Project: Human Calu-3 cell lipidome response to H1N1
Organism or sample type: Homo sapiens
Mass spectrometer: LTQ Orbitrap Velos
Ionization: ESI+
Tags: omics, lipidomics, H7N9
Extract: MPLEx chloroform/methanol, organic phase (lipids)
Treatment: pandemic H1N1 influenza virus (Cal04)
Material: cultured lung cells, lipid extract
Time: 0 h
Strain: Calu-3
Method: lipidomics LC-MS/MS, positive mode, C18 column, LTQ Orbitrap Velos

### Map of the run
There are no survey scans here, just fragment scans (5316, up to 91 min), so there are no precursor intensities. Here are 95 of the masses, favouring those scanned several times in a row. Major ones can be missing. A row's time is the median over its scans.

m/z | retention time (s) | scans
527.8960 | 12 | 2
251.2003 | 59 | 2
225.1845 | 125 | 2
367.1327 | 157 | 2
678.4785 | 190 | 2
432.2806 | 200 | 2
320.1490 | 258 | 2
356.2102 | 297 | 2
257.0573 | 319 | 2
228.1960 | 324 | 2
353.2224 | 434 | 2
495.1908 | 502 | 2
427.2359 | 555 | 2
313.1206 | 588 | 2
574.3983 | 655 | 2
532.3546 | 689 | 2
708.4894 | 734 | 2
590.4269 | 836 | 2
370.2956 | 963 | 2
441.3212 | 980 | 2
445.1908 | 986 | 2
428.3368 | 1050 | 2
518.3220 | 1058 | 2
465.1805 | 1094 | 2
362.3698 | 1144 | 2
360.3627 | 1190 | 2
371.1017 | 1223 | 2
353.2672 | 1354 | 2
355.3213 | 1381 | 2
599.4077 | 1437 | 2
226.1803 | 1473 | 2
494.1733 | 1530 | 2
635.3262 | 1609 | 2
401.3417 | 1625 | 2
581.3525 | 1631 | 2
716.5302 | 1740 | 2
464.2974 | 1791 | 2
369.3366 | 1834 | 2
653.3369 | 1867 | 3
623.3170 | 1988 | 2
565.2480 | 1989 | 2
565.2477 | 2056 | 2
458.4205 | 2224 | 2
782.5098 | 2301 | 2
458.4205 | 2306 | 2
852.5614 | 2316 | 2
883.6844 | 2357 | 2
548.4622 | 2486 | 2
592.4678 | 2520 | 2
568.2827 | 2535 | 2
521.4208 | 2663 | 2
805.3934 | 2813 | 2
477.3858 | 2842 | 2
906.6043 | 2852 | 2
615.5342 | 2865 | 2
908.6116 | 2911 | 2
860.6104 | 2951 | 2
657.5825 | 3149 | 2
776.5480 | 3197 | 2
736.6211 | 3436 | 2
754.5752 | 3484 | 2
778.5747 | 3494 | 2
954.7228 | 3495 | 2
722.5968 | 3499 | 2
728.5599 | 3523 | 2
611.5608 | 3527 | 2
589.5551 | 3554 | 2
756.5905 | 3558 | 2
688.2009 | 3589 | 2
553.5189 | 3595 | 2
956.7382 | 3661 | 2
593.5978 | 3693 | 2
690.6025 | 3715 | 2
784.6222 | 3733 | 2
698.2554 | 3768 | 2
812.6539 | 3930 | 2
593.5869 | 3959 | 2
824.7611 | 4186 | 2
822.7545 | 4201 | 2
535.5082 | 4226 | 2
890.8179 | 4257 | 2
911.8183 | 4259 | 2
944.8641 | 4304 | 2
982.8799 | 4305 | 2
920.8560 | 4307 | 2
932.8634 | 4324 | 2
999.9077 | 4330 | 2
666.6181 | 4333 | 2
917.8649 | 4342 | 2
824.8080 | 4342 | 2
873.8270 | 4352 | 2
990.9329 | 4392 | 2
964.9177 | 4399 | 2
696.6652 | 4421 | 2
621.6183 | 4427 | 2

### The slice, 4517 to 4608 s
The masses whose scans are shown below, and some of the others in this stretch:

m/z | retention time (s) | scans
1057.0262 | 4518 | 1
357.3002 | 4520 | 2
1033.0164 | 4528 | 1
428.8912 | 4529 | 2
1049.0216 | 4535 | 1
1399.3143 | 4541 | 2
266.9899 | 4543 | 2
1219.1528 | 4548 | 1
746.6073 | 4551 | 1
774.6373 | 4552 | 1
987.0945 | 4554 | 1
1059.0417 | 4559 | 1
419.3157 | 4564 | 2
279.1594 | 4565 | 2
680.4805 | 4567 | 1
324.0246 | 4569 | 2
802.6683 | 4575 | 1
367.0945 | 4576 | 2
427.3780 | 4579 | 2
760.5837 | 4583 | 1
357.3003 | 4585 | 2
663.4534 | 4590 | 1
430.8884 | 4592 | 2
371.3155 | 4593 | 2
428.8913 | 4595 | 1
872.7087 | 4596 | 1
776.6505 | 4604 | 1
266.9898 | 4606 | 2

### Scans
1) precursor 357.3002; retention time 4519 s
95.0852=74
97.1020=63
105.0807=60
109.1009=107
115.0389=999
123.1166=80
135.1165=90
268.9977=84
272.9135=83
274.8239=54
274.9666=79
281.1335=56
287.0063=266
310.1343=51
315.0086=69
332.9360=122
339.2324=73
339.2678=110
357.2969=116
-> Assigned product ions: 135.1165 C10H15+, 123.1166 C9H15+, 115.0389 C5H7O3+, 109.1009 C8H13+, 97.1020 C7H13+, 95.0852 C7H11+. Likely formula C21H40O4 ([M+H]+, ion C21H41O4+). Confidence 0.91. Likely class: Fatty Acyls.

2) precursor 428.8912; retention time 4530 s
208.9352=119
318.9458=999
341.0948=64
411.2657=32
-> Composition C9H16Cl6O4P+; not identified further. A better scan would help confirm this. Much of the strong signal is not assigned to this ion.

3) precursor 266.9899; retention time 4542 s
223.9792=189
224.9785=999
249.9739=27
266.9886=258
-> Likely inorganic or metal-containing ion. Confidence 0.80.

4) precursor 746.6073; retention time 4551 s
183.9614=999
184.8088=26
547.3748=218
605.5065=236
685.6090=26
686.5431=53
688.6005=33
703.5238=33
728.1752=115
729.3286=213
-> Tentative composition C42H85NO7P+. A better scan would help confirm this. Much of the strong signal is not assigned to this ion.

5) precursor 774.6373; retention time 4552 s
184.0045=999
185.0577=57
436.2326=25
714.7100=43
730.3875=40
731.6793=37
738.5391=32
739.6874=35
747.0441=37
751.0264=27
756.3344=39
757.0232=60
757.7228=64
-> Composition C44H89NO7P+; not identified further. A better scan would help confirm this.

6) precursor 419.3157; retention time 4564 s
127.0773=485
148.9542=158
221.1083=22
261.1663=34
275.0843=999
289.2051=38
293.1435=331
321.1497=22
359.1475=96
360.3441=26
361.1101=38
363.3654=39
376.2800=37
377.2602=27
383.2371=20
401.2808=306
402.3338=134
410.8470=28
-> Tentative composition C26H43O4+. A better scan would help confirm this. Much of the strong signal is not assigned to this ion.

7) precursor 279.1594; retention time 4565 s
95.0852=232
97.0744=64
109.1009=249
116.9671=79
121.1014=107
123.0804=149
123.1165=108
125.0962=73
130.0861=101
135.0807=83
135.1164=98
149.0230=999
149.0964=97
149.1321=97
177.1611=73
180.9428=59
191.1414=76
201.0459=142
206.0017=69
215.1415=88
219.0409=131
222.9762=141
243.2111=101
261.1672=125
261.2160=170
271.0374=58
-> Fragment formulas: 149.0230 C8H5O3+, 109.1009 C8H13+. Likely formula C16H22O4 ([M+H]+, ion C16H23O4+). Confidence 0.79. Likely class: Benzene and substituted derivatives.

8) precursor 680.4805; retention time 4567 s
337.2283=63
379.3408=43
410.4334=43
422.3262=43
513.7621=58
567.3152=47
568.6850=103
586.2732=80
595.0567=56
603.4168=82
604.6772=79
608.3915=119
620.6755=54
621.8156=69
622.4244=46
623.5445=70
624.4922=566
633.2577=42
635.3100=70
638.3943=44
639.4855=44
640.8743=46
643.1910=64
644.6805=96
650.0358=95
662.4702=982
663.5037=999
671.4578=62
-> Mass differences fit H2O to 662.4702. Tentative composition C42H67NO4P+. Another ion of the same compound would help confirm this. Confidence 0.54.

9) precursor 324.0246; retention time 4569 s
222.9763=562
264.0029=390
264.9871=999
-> Mass differences fit C2H4O2 to 264.0029. Tentative formulas, best first: C8H16KNO8P+ 0.68. If right, neutral C8H16NO8P, [M+K]+. Under C8H16KNO8P+: fragment formulas: 264.9871 C6H11KO7P+, 222.9763 C4H9KO6P+. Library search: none.

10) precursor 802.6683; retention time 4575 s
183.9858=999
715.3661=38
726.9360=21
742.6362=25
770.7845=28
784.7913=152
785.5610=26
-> Tentative composition C46H93NO7P+. A better scan would help confirm this.

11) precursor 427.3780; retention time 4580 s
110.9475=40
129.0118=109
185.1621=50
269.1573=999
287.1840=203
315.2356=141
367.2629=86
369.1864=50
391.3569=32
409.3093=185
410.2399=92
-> Composition C26H51O4+; not identified further. A better scan would help confirm this. Much of the strong signal is not assigned to this ion.

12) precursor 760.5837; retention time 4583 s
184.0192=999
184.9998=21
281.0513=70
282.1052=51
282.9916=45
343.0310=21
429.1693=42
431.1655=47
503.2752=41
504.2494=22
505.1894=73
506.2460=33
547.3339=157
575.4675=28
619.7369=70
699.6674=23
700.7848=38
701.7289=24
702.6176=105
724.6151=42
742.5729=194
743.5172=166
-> Mass differences fit H2O to 742.5729. Tentative composition C42H83NO8P+. A better scan would help confirm this. Much of the strong signal is not assigned to this ion.

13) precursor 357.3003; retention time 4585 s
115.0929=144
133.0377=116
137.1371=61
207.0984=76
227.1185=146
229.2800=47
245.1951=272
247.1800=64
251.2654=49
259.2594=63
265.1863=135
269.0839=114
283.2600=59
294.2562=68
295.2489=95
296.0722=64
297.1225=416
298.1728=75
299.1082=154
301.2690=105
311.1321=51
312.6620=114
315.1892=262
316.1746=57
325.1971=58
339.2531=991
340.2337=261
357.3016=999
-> Tentative composition C21H41O4+. A better scan would help confirm this. Much of the strong signal is not assigned to this ion.

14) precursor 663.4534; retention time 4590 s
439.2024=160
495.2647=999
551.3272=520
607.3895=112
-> [M+H]+, C42H63O4P, CC(C)(C)c1ccc(OP(=O)(Oc2ccc(C(C)(C)C)cc2C(C)(C)C)Oc2ccc(C(C)(C)C)cc2C(C)(C)C)c(C(C)(C)C)c1, Tris(2,4-di-tert-butylphenyl)phosphate [level 2]. Class: Organic phosphoric acids and derivatives.

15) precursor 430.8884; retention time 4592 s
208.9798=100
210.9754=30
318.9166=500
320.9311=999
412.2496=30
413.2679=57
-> Likely inorganic or metal-containing ion. Confidence 0.80.

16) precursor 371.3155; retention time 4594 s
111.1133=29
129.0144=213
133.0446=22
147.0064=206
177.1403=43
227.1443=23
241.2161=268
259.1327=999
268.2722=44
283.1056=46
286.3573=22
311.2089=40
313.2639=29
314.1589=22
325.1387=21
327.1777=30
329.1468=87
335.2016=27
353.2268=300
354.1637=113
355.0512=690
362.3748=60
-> Composition C22H43O4+; not identified further. A better scan would help confirm this. Much of the strong signal is not assigned to this ion.

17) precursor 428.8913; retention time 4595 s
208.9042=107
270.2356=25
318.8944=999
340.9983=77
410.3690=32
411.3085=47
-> Likely inorganic or metal-containing ion. Confidence 0.80.

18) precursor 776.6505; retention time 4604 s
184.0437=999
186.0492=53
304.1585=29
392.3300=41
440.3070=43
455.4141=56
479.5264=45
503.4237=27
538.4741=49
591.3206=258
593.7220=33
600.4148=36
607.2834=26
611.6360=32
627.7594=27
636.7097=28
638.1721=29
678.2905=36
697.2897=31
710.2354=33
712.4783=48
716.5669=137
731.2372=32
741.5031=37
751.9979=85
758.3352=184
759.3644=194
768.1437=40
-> Tentative composition C44H91NO7P+. A better scan would help confirm this. Confidence 0.65.

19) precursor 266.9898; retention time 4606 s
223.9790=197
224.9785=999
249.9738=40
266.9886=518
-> Likely inorganic or metal-containing ion. Confidence 0.80.

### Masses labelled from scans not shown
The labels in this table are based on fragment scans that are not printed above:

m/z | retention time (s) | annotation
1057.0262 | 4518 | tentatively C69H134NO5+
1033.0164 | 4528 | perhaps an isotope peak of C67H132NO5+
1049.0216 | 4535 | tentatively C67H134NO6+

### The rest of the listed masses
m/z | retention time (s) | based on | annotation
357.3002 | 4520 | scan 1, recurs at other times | probably C21H40O4 [M+H]+ (perhaps background, or a peak's tail)
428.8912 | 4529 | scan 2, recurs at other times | probably C9H16Cl6O4P+ (the spectrum may be mixed) (perhaps background, or a peak's tail)
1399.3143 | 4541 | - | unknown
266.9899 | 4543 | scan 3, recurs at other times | probably an inorganic or metal-containing ion (perhaps background, or a peak's tail)
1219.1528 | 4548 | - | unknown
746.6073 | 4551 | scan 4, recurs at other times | tentatively C42H85NO7P+ (the spectrum may be mixed) (perhaps background, or a peak's tail)
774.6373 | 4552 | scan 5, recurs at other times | probably C44H89NO7P+ (perhaps background, or a peak's tail)
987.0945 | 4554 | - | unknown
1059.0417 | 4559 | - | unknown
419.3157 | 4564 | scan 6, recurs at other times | tentatively C26H43O4+ (the spectrum may be mixed) (perhaps background, or a peak's tail)
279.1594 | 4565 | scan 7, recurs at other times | probably C16H22O4 [M+H]+ (perhaps background, or a peak's tail)
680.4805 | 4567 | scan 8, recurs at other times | tentatively C42H67NO4P+ (perhaps background, or a peak's tail)
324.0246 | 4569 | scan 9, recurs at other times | unknown (perhaps background, or a peak's tail)
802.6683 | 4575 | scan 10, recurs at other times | tentatively C46H93NO7P+ (perhaps background, or a peak's tail)
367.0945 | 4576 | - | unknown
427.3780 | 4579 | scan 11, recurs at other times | probably C26H51O4+ (the spectrum may be mixed) (perhaps background, or a peak's tail)
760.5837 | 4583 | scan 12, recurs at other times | tentatively C42H83NO8P+ (the spectrum may be mixed) (perhaps background, or a peak's tail)
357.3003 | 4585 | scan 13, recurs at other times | tentatively C21H41O4+ (the spectrum may be mixed) (perhaps background, or a peak's tail)
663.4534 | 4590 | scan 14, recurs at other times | putatively Tris(2,4-di-tert-butylphenyl)phosphate, C42H63O4P [M+H]+, usually a lab contaminant (perhaps background, or a peak's tail)
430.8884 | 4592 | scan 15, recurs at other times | probably an inorganic or metal-containing ion (perhaps background, or a peak's tail)
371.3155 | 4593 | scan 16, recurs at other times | probably C22H43O4+ (the spectrum may be mixed) (perhaps background, or a peak's tail)
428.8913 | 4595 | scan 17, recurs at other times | probably an inorganic or metal-containing ion (perhaps background, or a peak's tail)
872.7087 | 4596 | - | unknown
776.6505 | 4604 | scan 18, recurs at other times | tentatively C44H91NO7P+ (perhaps background, or a peak's tail)
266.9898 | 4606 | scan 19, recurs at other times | probably an inorganic or metal-containing ion (perhaps background, or a peak's tail)